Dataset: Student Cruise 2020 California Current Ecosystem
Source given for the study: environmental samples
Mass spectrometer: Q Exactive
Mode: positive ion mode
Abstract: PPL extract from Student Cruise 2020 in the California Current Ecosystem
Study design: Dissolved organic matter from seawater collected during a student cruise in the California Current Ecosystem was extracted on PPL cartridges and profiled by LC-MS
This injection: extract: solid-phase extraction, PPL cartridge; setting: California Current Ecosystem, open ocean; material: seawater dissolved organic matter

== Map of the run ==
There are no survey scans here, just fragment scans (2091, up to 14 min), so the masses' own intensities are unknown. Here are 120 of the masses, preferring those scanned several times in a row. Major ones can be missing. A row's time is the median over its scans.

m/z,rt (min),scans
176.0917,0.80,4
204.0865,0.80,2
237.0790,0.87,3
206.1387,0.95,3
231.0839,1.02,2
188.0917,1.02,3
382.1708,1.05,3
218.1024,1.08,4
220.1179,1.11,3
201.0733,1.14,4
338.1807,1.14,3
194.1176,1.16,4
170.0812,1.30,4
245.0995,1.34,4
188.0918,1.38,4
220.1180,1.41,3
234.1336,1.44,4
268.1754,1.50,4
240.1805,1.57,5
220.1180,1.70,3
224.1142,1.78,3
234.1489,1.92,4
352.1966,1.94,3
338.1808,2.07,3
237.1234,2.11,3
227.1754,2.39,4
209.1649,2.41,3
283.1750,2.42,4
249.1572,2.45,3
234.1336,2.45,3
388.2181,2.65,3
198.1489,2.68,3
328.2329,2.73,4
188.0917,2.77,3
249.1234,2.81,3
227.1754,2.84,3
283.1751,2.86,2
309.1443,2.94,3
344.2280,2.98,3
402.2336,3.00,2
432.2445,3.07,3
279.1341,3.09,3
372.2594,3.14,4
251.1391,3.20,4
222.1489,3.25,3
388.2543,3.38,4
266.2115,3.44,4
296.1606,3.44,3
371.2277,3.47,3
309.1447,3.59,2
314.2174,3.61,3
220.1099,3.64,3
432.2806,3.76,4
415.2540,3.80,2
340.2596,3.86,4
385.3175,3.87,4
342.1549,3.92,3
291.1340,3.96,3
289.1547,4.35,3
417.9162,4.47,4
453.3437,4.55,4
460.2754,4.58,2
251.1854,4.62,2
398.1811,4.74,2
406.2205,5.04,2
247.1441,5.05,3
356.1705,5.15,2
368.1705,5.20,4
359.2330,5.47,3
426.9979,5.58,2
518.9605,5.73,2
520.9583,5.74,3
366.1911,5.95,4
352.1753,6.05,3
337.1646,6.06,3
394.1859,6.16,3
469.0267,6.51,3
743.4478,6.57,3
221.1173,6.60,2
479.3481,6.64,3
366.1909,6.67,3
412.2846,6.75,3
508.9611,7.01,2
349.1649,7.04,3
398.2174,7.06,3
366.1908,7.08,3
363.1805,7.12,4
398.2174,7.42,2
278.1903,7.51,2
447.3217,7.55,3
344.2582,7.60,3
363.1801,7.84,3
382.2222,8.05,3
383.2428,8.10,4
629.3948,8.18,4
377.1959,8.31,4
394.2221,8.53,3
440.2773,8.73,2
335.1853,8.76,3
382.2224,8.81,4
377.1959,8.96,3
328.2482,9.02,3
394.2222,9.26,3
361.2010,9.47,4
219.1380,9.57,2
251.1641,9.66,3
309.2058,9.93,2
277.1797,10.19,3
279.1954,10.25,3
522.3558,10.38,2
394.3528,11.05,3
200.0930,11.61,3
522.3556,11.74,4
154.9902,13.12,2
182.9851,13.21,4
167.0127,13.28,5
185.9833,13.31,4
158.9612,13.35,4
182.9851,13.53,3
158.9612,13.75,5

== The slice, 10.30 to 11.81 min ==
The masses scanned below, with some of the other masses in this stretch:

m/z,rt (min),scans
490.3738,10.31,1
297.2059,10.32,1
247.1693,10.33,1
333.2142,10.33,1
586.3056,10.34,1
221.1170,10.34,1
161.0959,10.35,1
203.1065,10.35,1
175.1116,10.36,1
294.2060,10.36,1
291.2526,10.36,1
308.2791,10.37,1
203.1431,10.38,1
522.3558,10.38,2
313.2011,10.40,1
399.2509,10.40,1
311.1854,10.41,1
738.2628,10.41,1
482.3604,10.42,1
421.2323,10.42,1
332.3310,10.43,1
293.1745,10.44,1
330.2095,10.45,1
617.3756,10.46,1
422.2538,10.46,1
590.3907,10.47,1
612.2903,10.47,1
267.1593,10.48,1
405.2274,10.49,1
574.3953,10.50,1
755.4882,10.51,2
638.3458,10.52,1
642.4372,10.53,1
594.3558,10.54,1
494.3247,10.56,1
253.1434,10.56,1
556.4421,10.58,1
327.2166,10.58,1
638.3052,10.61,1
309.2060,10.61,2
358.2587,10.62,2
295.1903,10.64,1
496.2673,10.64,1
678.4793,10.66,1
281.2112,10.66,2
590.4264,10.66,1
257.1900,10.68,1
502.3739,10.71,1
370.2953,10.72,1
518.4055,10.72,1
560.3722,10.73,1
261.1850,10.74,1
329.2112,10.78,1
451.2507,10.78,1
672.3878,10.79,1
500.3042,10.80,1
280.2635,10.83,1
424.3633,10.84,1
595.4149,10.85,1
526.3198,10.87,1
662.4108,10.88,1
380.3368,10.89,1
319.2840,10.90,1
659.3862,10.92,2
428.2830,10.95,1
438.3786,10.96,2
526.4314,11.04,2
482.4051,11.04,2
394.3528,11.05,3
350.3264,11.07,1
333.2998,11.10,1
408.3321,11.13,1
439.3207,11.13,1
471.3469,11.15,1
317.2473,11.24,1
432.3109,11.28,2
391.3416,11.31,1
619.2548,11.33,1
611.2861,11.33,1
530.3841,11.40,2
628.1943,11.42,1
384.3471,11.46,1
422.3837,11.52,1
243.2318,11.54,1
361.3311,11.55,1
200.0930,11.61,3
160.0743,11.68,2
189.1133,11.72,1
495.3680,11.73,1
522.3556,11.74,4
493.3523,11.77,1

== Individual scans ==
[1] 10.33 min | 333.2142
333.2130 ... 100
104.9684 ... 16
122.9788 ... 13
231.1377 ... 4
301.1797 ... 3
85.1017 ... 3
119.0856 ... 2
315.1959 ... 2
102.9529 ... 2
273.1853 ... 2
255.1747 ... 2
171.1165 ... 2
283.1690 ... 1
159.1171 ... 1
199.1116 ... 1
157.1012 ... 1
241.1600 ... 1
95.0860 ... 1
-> Fragments with one fitting formula: 119.0856 C9H11+, 95.0860 C7H11+, 85.1017 C6H13+.

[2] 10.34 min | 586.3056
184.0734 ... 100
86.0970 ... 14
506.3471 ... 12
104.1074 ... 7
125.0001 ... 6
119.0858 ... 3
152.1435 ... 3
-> Fragments with one fitting formula: 104.1074 C5H14NO+, 86.0970 C5H12N+.

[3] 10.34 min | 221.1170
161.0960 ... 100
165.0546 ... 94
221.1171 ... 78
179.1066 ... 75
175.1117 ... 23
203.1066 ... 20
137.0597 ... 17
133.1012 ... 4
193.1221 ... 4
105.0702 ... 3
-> Ion formula C13H17O3+; adduct and structure open. (p = 1.00).
Peak assignments: 221.1171: C13H17O3+ precursor; 203.1066: C13H15O2+ (H2O lost); 193.1221: C12H17O2+ (CO lost); 179.1066: C11H15O2+ (C2H2O lost); 175.1117: C12H15O+ (CH2O2 lost); 165.0546: C9H9O3+ (C4H8 lost); 161.0960: C11H13O+ (C2H4O2 lost); 137.0597: C8H9O2+ (C5H8O lost)

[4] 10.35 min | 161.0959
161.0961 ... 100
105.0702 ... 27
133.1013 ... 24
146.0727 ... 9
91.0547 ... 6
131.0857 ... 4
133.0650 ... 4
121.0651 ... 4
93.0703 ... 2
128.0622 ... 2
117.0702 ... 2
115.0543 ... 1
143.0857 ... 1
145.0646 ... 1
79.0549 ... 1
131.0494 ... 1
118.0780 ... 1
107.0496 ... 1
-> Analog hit: 4-Phenyl-3-buten-2-one | CC(=O)C=Cc1ccccc1 | [M+H]+ | delta +14.0157 | +CH2. Formula C11H12O, [M+H]+. Suggests one more CH2 (methylated form or homolog). The formula is firmer than the structure.
Peak assignments: 161.0961: C11H13O+ precursor; 146.0727: C10H10O+•; 145.0646: C10H9O+ (CH4 lost); 143.0857: C11H11+ (H2O lost); 131.0857: C10H11+ (CH2O lost); 131.0494: C9H7O+ (C2H6 lost); 121.0651: C8H9O+ (C3H4 lost); 117.0702: C9H9+ (C2H4O lost); 115.0543: C9H7+ (C2H6O lost); 107.0496: C7H7O+ (C4H6 lost); 105.0702: C8H9+ (C3H4O lost); 93.0703: C7H9+ (C4H4O lost); 91.0547: C7H7+ (C4H6O lost); 79.0549: C6H7+ (C5H6O lost)

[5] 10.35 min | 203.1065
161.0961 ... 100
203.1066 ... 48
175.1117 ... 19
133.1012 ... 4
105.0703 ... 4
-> Ion formula C13H15O2+; adduct and structure open. (p = 1.00).
Peak assignments: 203.1066: C13H15O2+ precursor; 175.1117: C12H15O+ (CO lost); 161.0961: C11H13O+ (C2H2O lost)

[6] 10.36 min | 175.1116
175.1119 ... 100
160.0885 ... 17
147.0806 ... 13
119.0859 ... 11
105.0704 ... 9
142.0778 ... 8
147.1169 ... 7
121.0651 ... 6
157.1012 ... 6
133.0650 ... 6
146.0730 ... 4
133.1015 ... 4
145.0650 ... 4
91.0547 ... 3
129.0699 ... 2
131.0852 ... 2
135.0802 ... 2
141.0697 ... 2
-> Ion formula C12H15O+; adduct and structure open. (p = 1.00).
Peak assignments: 175.1119: C12H15O+ precursor; 160.0885: C11H12O+•; 157.1012: C12H13+ (H2O lost); 147.1169: C11H15+ (CO lost); 147.0806: C10H11O+ (C2H4 lost); 146.0730: C10H10O+•; 145.0650: C10H9O+ (C2H6 lost); 142.0778: C11H10+•; 141.0697: C11H9+; 135.0802: C9H11O+ (C3H4 lost); 133.0650: C9H9O+ (C3H6 lost); 131.0852: C10H11+ (C2H4O lost); 129.0699: C10H9+ (C2H6O lost); 121.0651: C8H9O+ (C4H6 lost); 119.0859: C9H11+ (C3H4O lost); 105.0704: C8H9+ (C4H6O lost); 91.0547: C7H7+ (C5H8O lost)

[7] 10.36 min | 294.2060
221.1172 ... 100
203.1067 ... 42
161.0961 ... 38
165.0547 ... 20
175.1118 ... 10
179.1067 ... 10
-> Ion formula C17H28NO3+; adduct and structure open. (p = 1.00). Class: Benzene and substituted derivatives.
Peak assignments: 221.1172: C13H17O3+ (C4H11N lost); 179.1067: C11H15O2+; 175.1118: C12H15O+; 165.0547: C9H9O3+; 161.0961: C11H13O+

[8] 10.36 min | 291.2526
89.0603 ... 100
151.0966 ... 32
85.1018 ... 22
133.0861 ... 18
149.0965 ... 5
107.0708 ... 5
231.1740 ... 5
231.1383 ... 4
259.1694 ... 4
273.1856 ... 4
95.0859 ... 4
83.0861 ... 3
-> Ion C16H35O4+, likely [M+H]+ of C16H34O4; structure open. (p = 0.95).
Peak assignments: 151.0966: C6H15O4+; 107.0708: C4H11O3+; 85.1018: C6H13+

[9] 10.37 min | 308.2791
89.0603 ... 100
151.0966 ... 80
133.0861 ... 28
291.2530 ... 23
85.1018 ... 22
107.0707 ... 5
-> Elutes with scan 8, and the two masses fit one molecule, C16H34O4, as [M+H]+ there and [M+NH4]+ here. Tentatively 2-[2-(2-decoxyethoxy)ethoxy]ethanol, CCCCCCCCCCOCCOCCOCCO or a related isomer (C16H34O4, [M+NH4]+). (p = 0.56). Class: Organooxygen compounds.
Peak assignments: 291.2530: C16H35O4+ (NH3 lost); 151.0966: C6H15O4+; 107.0707: C4H11O3+; 85.1018: C6H13+

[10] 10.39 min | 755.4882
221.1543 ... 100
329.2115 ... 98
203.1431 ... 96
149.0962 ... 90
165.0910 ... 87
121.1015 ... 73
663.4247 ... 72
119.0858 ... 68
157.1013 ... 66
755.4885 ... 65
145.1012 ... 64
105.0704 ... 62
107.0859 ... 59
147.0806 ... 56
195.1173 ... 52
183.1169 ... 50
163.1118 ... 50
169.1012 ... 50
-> Candidate ion formulas, none certain: C48H67O7+ 0.64. If right, neutral C48H66O7, [M+H]+. If C48H67O7+: fragment formulas: 329.2115 C21H29O3+, 221.1543 C14H21O2+, 203.1431 C14H19O+, 195.1173 C15H15+, 183.1169 C14H15+, 169.1012 C13H13+, 165.0910 C10H13O2+, 163.1118 C11H15O+, 157.1013 C12H13+, 149.0962 C10H13O+, 147.0806 C10H11O+, 145.1012 C11H13+, 121.1015 C9H13+, 119.0858 C9H11+, 107.0859 C8H11+, 105.0704 C8H9+.

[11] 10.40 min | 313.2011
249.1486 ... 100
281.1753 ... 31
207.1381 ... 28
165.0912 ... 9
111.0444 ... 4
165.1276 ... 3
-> Ion C17H29O5+, likely [M+H]+ of C17H28O5; structure open. (p = 0.86).
Peak assignments: 281.1753: C16H25O4+ (CH4O lost); 249.1486: C15H21O3+; 207.1381: C13H19O2+; 165.0912: C10H13O2+

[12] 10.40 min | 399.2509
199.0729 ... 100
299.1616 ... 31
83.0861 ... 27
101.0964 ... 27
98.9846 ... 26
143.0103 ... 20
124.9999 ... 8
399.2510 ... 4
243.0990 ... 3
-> Neutral formula C18H39O7P ([M+H]+); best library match Tri(butoxyethyl)phosphate, SMILES CCCCOCCOP(=O)(OCCOCCCC)OCCOCCCC. Belongs to Organic acids and derivatives / Organic phosphoric acids and derivatives.
Peak assignments: 399.2510: C18H40O7P+ precursor; 199.0729: C6H16O5P+; 143.0103: C2H8O5P+; 124.9999: C2H6O4P+; 101.0964: C6H13O+ (*CCOCCCC); 98.9846: H4O4P+; 83.0861: C6H11+

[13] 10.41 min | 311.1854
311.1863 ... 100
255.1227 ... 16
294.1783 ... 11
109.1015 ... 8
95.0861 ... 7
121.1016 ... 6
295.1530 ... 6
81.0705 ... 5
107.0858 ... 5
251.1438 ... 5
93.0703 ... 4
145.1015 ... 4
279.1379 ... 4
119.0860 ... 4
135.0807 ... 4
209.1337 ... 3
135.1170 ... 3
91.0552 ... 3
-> Ion formula probably C17H27O5+. (p = 0.85).
Peak assignments: 311.1863: C17H27O5+ precursor; 255.1227: C13H19O5+ (C4H8 lost); 209.1337: C16H17+; 145.1015: C11H13+; 135.1170: C10H15+; 135.0807: C9H11O+; 121.1016: C9H13+; 119.0860: C9H11+; 109.1015: C8H13+; 107.0858: C8H11+; 95.0861: C7H11+; 93.0703: C7H9+; 91.0552: C7H7+; 81.0705: C6H9+
Candidates for C17H26O5 [M+H]+, with the chance of each: Botrydial, CC(=O)OC1CC(C)C(C=O)C2(O)C1C(C)(C)CC2(C)C=O (0.23); CC(=O)OC1CCC2(C)C3C(=O)OCC3C(O)CC2C1(C)C (0.06); COC(=O)C12CC(C(C)=O)C(C)(C)C1C(OC(C)=O)CC2C (0.05); none of these (0.66)

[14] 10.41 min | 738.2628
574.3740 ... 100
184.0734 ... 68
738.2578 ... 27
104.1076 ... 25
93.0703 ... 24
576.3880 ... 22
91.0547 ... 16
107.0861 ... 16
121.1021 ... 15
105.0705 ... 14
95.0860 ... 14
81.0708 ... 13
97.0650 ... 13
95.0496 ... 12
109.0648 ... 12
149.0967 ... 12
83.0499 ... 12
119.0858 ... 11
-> Fragments with one fitting formula: 149.0967 C10H13O+, 121.1021 C9H13+, 119.0858 C9H11+, 109.0648 C7H9O+, 107.0861 C8H11+, 105.0705 C8H9+, 104.1076 C5H14NO+, 97.0650 C6H9O+, 95.0860 C7H11+, 95.0496 C6H7O+, 93.0703 C7H9+, 91.0547 C7H7+, 83.0499 C5H7O+. Often a marker: 104.1076 (choline), 91.0547 (benzyl or tropylium); isomers are possible.

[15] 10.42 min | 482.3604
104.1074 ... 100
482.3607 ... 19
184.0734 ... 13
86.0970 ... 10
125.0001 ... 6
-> Likely the lipid LPC O-16:0 (C24H52NO6P, [M+H]+). (p = 0.84).
Peak assignments: 482.3607: C24H53NO6P+ precursor; 184.0734: C5H15NO4P+; 125.0001: C2H6O4P+; 104.1074: C5H14NO+; 86.0970: C5H12N+

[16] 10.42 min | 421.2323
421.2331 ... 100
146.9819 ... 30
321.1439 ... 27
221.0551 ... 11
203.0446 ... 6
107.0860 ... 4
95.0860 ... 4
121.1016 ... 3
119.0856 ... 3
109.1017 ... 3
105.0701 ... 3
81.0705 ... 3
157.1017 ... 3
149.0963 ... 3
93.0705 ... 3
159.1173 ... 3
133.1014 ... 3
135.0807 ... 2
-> Elutes with scan 12, and the two masses fit one molecule, C18H39O7P, as [M+H]+ there and [M+Na]+ here. Likely Tri(butoxyethyl)phosphate, CCCCOCCOP(=O)(OCCOCCCC)OCCOCCCC (C18H39O7P, [M+Na]+). (p = 0.78). Class: Organic phosphoric acids and derivatives.
Peak assignments: 421.2331: C18H39NaO7P+ precursor; 321.1439: C12H27NaO6P+; 221.0551: C6H15NaO5P+; 203.0446: C6H13NaO4P+; 159.1173: C12H15+; 157.1017: C12H13+; 149.0963: C10H13O+; 146.9819: C2H5NaO4P+; 135.0807: C9H11O+; 121.1016: C9H13+; 119.0856: C9H11+; 109.1017: C8H13+; 107.0860: C8H11+; 105.0701: C8H9+; 95.0860: C7H11+; 93.0705: C7H9+; 81.0705: C6H9+
Candidates for C18H39O7P [M+Na]+, with the chance of each: Tri(butoxyethyl)phosphate, CCCCOCCOP(=O)(OCCOCCCC)OCCOCCCC (0.78); tris[2-(2-methylpropoxy)ethyl] phosphate, CC(C)COCCOP(=O)(OCCOCC(C)C)OCCOCC(C)C (0.07); none of these (0.15)

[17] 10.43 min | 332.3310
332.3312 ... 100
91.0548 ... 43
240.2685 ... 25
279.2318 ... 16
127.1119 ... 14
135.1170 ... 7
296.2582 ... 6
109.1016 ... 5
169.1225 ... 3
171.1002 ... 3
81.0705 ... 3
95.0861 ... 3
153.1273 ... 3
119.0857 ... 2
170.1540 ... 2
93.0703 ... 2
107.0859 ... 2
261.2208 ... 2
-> [M]+ of C23H42N; probably Benzyl-dimethyl-tetradecylammonium, CCCCCCCCCCCCCC[N+](C)(C)Cc1ccccc1 or a near isomer. (p = 0.90). Class: Benzene and substituted derivatives.
Peak assignments: 332.3312: C23H42N+ precursor; 240.2685: C16H34N+ (C7H8 lost); 135.1170: C10H15+; 119.0857: C9H11+; 109.1016: C8H13+; 95.0861: C7H11+; 93.0703: C7H9+; 91.0548: C7H7+; 81.0705: C6H9+
Candidates for C23H42N [M]+, with the chance of each: Benzyl-dimethyl-tetradecylammonium, CCCCCCCCCCCCCC[N+](C)(C)Cc1ccccc1 (0.32); none of these (0.68)

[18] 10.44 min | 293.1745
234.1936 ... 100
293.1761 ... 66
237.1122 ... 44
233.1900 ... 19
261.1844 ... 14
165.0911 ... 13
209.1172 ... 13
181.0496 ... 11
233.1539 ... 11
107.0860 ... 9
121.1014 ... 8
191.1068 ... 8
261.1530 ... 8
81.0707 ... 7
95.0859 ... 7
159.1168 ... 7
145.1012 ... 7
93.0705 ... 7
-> Ion formula probably C17H25O4+.

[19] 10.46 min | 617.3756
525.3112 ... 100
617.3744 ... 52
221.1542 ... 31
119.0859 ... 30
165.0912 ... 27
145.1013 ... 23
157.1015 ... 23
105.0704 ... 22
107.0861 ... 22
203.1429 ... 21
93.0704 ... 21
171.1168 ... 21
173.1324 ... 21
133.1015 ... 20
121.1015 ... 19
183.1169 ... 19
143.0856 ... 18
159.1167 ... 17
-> Fragments with one fitting formula: 173.1324 C13H17+, 171.1168 C13H15+, 157.1015 C12H13+, 145.1013 C11H13+, 143.0856 C11H11+, 121.1015 C9H13+, 119.0859 C9H11+, 107.0861 C8H11+, 105.0704 C8H9+, 93.0704 C7H9+.

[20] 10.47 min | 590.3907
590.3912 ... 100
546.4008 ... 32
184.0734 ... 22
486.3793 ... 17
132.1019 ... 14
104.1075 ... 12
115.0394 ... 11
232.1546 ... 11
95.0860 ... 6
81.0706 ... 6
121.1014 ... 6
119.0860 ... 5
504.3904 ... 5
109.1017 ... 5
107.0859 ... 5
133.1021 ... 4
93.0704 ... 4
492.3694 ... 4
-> Fragments with one fitting formula: 121.1014 C9H13+, 119.0860 C9H11+, 115.0394 C5H7O3+, 109.1017 C8H13+, 107.0859 C8H11+, 104.1075 C5H14NO+, 95.0860 C7H11+, 93.0704 C7H9+, 81.0706 C6H9+. Often a marker: 104.1075 (choline); isomers are possible.

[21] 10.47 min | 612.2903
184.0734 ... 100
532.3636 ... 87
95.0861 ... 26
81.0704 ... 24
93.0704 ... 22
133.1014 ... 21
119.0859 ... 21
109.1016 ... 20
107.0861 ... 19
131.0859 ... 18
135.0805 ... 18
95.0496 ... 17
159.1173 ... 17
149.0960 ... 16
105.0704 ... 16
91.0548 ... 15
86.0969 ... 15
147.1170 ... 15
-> Fragments with one fitting formula: 159.1173 C12H15+, 147.1170 C11H15+, 131.0859 C10H11+, 119.0859 C9H11+, 109.1016 C8H13+, 107.0861 C8H11+, 105.0704 C8H9+, 95.0861 C7H11+, 95.0496 C6H7O+, 93.0704 C7H9+, 91.0548 C7H7+, 86.0969 C5H12N+, 81.0704 C6H9+.

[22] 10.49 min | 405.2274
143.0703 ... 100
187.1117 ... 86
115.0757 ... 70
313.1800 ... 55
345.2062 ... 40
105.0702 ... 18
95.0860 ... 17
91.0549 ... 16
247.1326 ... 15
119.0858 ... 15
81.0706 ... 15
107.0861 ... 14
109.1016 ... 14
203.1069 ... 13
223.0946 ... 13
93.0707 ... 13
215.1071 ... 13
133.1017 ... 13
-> Ion C23H33O6+, likely [M+H]+ of C23H32O6; structure open. (p = 0.84).
Peak assignments: 345.2062: C21H29O4+ (C2H4O2 lost); 313.1800: C20H25O3+ (C3H8O3 lost); 215.1071: C14H15O2+; 203.1069: C13H15O2+; 187.1117: C13H15O+; 143.0703: C7H11O3+; 119.0858: C9H11+; 115.0757: C6H11O2+; 109.1016: C8H13+; 107.0861: C8H11+; 105.0702: C8H9+; 95.0860: C7H11+; 93.0707: C7H9+; 91.0549: C7H7+; 81.0706: C6H9+

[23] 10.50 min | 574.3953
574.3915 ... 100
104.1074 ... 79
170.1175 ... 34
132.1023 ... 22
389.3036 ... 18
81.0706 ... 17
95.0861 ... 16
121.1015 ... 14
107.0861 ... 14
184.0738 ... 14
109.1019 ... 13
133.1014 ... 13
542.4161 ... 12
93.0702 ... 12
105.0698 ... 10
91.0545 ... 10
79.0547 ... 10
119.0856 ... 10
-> Fragments with one fitting formula: 132.1023 C6H14NO2+, 121.1015 C9H13+, 119.0856 C9H11+, 109.1019 C8H13+, 107.0861 C8H11+, 105.0698 C8H9+, 104.1074 C5H14NO+, 95.0861 C7H11+, 93.0702 C7H9+, 91.0545 C7H7+, 81.0706 C6H9+, 79.0547 C6H7+. Often a marker: 104.1074 (choline); isomers are possible.

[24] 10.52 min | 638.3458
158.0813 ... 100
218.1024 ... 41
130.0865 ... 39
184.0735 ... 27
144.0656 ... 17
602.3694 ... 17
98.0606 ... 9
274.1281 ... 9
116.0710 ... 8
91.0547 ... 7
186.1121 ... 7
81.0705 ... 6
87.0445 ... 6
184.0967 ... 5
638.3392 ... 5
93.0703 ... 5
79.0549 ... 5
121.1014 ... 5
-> Neutral losses: HCl to 602.3694. Fragments with one fitting formula: 144.0656 C6H10NO3+, 130.0865 C6H12NO2+, 116.0710 C5H10NO2+, 98.0606 C5H8NO+, 93.0703 C7H9+, 91.0547 C7H7+, 87.0445 C4H7O2+, 81.0705 C6H9+.

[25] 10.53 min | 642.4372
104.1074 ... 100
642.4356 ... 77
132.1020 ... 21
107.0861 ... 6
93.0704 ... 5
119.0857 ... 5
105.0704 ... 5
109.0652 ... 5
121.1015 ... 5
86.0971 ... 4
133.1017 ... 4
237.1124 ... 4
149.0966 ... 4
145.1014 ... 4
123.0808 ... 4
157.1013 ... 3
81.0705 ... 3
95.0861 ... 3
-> Ion formula probably C38H60NO7+. (p = 0.70).
Peak assignments: 642.4356: C38H60NO7+ precursor; 132.1020: C6H14NO2+; 121.1015: C9H13+; 119.0857: C9H11+; 109.0652: C7H9O+; 107.0861: C8H11+; 105.0704: C8H9+; 104.1074: C5H14NO+; 93.0704: C7H9+; 86.0971: C5H12N+
Candidates for C38H59NO7 [M+H]+, with the chance of each: CCC=CCC=CCC=CCC=CCC=CCC=CCC=CCC=CCCC(=O)OCC(O)COC(OCC[N+](C)(C)C)C(=O)[O-] (in silico) (0.14); none of these (0.86)

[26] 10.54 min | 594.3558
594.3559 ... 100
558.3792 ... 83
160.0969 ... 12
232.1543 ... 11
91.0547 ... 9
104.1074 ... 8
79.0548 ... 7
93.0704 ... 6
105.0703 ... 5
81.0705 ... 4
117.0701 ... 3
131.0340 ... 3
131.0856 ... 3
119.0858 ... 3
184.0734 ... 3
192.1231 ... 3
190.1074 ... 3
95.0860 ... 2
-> Fragments with one fitting formula: 105.0703 C8H9+, 104.1074 C5H14NO+, 93.0704 C7H9+, 91.0547 C7H7+, 79.0548 C6H7+.

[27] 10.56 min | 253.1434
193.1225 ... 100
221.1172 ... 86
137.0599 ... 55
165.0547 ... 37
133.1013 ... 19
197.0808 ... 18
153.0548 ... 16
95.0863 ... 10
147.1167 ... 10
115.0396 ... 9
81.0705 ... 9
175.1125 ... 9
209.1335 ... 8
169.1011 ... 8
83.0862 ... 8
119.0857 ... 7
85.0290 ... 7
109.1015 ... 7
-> Ion C14H21O4+, likely [M+H]+ of C14H20O4; structure open. (p = 0.86).
Peak assignments: 221.1172: C13H17O3+ (CH4O lost); 197.0808: C10H13O4+ (C4H8 lost); 193.1225: C12H17O2+ (C2H4O2 lost); 175.1125: C12H15O+ (C2H6O3 lost); 169.1011: C13H13+; 165.0547: C9H9O3+ (C5H12O lost); 153.0548: C8H9O3+; 147.1167: C11H15+; 137.0599: C8H9O2+; 119.0857: C9H11+; 115.0396: C5H7O3+; 109.1015: C8H13+; 95.0863: C7H11+; 85.0290: C4H5O2+; 83.0862: C6H11+; 81.0705: C6H9+

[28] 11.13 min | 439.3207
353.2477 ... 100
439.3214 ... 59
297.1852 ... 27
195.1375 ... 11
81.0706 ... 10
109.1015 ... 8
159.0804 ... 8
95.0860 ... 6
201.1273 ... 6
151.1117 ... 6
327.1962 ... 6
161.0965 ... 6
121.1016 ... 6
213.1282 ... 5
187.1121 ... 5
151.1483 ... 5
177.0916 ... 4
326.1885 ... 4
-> Ion formula C29H43O3+; adduct and structure open. (p = 0.97).
Peak assignments: 439.3214: C29H43O3+ precursor; 353.2477: C24H33O2+ (C5H10O lost); 327.1962: C21H27O3+; 297.1852: C20H25O2+; 213.1282: C15H17O+; 201.1273: C14H17O+; 187.1121: C13H15O+; 177.0916: C11H13O2+; 161.0965: C11H13O+; 159.0804: C11H11O+; 151.1483: C11H19+; 151.1117: C10H15O+; 121.1016: C9H13+; 109.1015: C8H13+; 95.0860: C7H11+; 81.0706: C6H9+

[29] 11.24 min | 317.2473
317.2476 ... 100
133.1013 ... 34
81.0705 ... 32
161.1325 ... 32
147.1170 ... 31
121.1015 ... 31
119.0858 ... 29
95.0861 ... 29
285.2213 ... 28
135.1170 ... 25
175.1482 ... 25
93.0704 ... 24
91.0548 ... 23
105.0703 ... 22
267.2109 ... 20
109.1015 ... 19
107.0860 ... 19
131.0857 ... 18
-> Ion formula C21H33O2+; adduct and structure open. (p = 1.00).
Peak assignments: 317.2476: C21H33O2+ precursor; 285.2213: C20H29O+ (CH4O lost); 267.2109: C20H27+; 175.1482: C13H19+; 161.1325: C12H17+; 147.1170: C11H15+; 135.1170: C10H15+; 131.0857: C10H11+; 121.1015: C9H13+; 119.0858: C9H11+; 109.1015: C8H13+; 107.0860: C8H11+; 105.0703: C8H9+; 95.0861: C7H11+; 93.0704: C7H9+; 91.0548: C7H7+; 81.0705: C6H9+

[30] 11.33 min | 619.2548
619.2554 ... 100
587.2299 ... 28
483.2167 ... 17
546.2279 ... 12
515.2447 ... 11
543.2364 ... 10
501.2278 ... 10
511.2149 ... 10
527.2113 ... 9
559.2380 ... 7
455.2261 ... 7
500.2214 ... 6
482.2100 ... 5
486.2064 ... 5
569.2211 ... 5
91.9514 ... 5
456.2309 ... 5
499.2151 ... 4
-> Ion C36H35N4O6+, likely [M+H]+ of C36H34N4O6; structure open. (p = 0.95). Class: Tetrapyrroles and derivatives.
Peak assignments: 619.2554: C36H35N4O6+ precursor; 587.2299: C35H31N4O5+ (CH4O lost); 569.2211: C35H29N4O4+; 499.2151: C32H27N4O2+; 482.2100: C29H28N3O4+

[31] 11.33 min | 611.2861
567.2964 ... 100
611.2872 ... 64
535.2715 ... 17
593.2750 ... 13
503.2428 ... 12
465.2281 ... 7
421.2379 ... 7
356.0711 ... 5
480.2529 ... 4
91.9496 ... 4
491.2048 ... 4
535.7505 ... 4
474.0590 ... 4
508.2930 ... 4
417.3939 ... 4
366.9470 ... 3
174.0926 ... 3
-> Ion C35H39N4O6+, likely [M+H]+ of C35H38N4O6; structure open. (p = 0.96). Class: Tetrapyrroles and derivatives.
Peak assignments: 611.2872: C35H39N4O6+ precursor; 567.2964: C34H39N4O4+ (CO2 lost); 535.2715: C33H35N4O3+ (C2H4O3 lost); 465.2281: C28H33O6+; 421.2379: C27H33O4+
Candidates for C35H38N4O6 [M+H]+, with the chance of each: CCC1c2cc3[nH]c4c(c3C)C(=O)C(C(=O)O)c4c3nc(cc4[nH]c(cc(n2)C1C)c(C(C)=O)c4C)C(C)C3CCC(=O)OC (0.19); CCC1c2cc3[nH]c4c(c3C)C(=O)C(C(=O)OC)c4c3nc(cc4[nH]c(cc(n2)C1C)c(C(C)=O)c4C)C(C)C3CCC(=O)O (0.04); none of these (0.77)

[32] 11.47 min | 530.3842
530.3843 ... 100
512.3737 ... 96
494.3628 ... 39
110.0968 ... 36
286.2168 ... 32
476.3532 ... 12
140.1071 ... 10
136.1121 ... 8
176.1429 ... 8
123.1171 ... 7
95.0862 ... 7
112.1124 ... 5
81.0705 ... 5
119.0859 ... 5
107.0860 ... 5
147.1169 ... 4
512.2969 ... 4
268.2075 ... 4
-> Ion formula C32H52NO5+; adduct and structure open. (p = 1.00).
Peak assignments: 530.3843: C32H52NO5+ precursor; 512.3737: C32H50NO4+ (H2O lost); 494.3628: C32H48NO3+ (2 H2O lost); 476.3532: C32H46NO2+ (3 H2O lost); 286.2168: C19H28NO+; 268.2075: C19H26N+; 147.1169: C11H15+; 140.1071: C8H14NO+; 136.1121: C9H14N+; 123.1171: C9H15+; 119.0859: C9H11+; 112.1124: C7H14N+; 110.0968: C7H12N+; 107.0860: C8H11+; 95.0862: C7H11+; 81.0705: C6H9+

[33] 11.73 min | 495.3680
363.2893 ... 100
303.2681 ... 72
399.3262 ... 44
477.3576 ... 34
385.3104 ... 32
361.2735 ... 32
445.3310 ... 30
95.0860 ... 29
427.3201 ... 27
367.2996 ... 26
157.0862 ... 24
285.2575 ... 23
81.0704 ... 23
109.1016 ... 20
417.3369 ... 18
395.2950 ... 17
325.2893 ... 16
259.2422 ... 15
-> Ion formula C29H51O6+; adduct and structure open. (p = 0.98).
Peak assignments: 477.3576: C29H49O5+ (H2O lost); 445.3310: C28H45O4+; 417.3369: C27H45O3+ (C2H6O3 lost); 399.3262: C27H43O2+; 395.2950: C27H39O2+; 385.3104: C26H41O2+; 367.2996: C26H39O+; 363.2893: C23H39O3+; 361.2735: C23H37O3+; 303.2681: C21H35O+; 285.2575: C21H33+; 259.2422: C19H31+; 157.0862: C8H13O3+; 109.1016: C8H13+; 95.0860: C7H11+; 81.0704: C6H9+

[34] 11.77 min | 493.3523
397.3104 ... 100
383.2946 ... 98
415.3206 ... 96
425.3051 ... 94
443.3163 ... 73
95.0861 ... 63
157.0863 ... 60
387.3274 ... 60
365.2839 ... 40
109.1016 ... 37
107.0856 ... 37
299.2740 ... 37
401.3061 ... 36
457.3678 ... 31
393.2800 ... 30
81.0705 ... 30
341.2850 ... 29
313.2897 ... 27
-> Ion formula C29H49O6+; adduct and structure open. (p = 0.99).
Peak assignments: 443.3163: C28H43O4+; 425.3051: C28H41O3+; 415.3206: C27H43O3+ (C2H6O3 lost); 401.3061: C26H41O3+ (C3H8O3 lost); 397.3104: C27H41O2+; 393.2800: C27H37O2+; 387.3274: C26H43O2+; 383.2946: C26H39O2+; 365.2839: C26H37O+; 341.2850: C24H37O+; 313.2897: C23H37+; 299.2740: C22H35+; 157.0863: C8H13O3+; 109.1016: C8H13+; 107.0856: C8H11+; 95.0861: C7H11+; 81.0705: C6H9+

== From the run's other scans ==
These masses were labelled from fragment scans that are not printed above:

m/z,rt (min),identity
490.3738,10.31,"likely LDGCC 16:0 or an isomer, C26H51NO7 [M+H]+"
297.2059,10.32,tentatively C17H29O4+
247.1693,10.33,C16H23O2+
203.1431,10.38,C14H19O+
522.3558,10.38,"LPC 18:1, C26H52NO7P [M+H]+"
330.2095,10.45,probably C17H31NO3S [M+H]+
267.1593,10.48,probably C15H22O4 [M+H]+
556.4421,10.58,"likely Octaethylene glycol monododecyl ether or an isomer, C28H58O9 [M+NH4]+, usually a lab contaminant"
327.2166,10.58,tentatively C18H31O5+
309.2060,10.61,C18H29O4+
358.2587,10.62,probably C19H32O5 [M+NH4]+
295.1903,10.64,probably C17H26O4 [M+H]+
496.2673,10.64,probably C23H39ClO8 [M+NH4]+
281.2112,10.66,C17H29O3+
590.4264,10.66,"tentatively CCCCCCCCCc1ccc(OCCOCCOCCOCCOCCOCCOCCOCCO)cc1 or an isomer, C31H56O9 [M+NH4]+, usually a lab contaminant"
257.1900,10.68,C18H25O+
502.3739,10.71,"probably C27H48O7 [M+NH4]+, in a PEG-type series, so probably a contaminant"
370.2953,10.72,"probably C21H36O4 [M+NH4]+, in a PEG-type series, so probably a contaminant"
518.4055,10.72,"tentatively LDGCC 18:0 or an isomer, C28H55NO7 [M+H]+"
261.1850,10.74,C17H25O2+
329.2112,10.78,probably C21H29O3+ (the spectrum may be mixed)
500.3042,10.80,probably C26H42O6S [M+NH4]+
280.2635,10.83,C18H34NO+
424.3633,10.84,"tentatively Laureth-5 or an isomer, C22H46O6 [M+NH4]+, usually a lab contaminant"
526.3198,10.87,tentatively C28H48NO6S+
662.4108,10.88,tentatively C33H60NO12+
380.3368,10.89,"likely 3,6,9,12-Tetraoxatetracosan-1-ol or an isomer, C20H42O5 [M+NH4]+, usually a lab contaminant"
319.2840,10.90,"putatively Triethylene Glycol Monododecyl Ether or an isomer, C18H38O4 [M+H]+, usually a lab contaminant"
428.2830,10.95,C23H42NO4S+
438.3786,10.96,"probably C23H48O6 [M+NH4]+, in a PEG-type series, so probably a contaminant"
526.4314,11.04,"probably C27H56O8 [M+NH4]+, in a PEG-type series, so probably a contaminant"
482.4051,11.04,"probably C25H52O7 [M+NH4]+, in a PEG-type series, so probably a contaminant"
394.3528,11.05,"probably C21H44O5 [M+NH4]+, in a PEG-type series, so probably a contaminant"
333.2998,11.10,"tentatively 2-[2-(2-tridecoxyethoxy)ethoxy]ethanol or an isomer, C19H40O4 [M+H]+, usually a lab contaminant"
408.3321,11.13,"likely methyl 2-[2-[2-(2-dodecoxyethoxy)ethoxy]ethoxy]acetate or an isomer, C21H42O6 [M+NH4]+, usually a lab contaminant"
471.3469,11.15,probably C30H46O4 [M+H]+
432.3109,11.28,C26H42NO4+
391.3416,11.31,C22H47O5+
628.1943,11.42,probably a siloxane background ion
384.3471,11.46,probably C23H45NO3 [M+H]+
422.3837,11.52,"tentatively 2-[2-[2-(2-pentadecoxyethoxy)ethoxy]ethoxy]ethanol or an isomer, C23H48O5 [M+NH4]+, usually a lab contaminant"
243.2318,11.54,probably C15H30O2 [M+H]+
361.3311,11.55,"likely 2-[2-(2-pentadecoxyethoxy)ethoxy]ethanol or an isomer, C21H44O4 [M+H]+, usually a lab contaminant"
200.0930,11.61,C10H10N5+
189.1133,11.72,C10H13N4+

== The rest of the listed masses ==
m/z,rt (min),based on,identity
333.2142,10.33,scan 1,unlabelled
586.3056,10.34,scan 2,unlabelled
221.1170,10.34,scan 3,C13H17O3+
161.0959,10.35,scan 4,probably C11H12O [M+H]+
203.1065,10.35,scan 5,C13H15O2+
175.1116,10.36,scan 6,C12H15O+
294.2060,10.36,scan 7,C17H28NO3+
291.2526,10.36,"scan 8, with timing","probably [M+H]+ of the molecule that gives 308.2791 (tentatively 2-[2-(2-decoxyethoxy)ethoxy]ethanol or an isomer), usually a lab contaminant"
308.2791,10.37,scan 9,"tentatively 2-[2-(2-decoxyethoxy)ethoxy]ethanol or an isomer, C16H34O4 [M+NH4]+, usually a lab contaminant"
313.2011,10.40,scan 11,probably C17H28O5 [M+H]+
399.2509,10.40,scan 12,"putatively Tri(butoxyethyl)phosphate, C18H39O7P [M+H]+, usually a lab contaminant"
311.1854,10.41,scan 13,tentatively C17H27O5+
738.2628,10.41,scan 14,unlabelled
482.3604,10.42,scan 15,"likely LPC O-16:0, C24H52NO6P [M+H]+"
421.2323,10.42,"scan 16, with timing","probably [M+Na]+ of the molecule that gives 399.2509 (putatively Tri(butoxyethyl)phosphate), usually a lab contaminant"
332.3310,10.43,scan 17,"likely Benzyl-dimethyl-tetradecylammonium or an isomer, C23H42N [M]+, usually a lab contaminant"
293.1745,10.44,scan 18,tentatively C17H25O4+
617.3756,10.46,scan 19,unlabelled
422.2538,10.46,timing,probably [M+NH4]+ of the molecule that gives 405.2274 (C23H32O6)
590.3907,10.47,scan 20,unlabelled
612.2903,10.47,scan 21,unlabelled
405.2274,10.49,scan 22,probably C23H32O6 [M+H]+
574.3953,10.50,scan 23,unlabelled
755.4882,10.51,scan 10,unlabelled
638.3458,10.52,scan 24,unlabelled
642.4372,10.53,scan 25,tentatively C38H60NO7+
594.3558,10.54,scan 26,unlabelled
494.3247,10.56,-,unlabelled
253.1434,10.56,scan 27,probably C14H20O4 [M+H]+
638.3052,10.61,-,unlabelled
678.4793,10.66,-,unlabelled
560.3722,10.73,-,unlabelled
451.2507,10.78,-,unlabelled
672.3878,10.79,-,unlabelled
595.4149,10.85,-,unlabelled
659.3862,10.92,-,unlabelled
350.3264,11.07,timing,"probably [M+NH4]+ of the molecule that gives 333.2998 (tentatively 2-[2-(2-tridecoxyethoxy)ethoxy]ethanol or an isomer), usually a lab contaminant"
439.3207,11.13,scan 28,C29H43O3+
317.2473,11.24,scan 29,C21H33O2+
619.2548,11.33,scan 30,probably C36H34N4O6 [M+H]+
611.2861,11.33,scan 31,probably C35H38N4O6 [M+H]+
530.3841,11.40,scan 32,C32H52NO5+
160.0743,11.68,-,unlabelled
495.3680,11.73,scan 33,C29H51O6+
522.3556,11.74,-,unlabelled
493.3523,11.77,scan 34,C29H49O6+

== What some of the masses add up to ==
- At 10.37 min, 2 masses probably come from one molecule, tentatively 2-[2-(2-decoxyethoxy)ethoxy]ethanol or an isomer (C16H34O4), usually a lab contaminant: 308.2791 [M+NH4]+ and 291.2526 [M+H]+.
- At 10.40 min, 2 masses probably come from one molecule, putatively Tri(butoxyethyl)phosphate (C18H39O7P), usually a lab contaminant: 399.2509 [M+H]+ and 421.2323 [M+Na]+.
- At 10.49 min, 2 masses probably come from one molecule, C23H32O6: 405.2274 [M+H]+ and 422.2538 [M+NH4]+.
- At 11.10 min, 2 masses probably come from one molecule, tentatively 2-[2-(2-tridecoxyethoxy)ethoxy]ethanol or an isomer (C19H40O4), usually a lab contaminant: 333.2998 [M+H]+ and 350.3264 [M+NH4]+.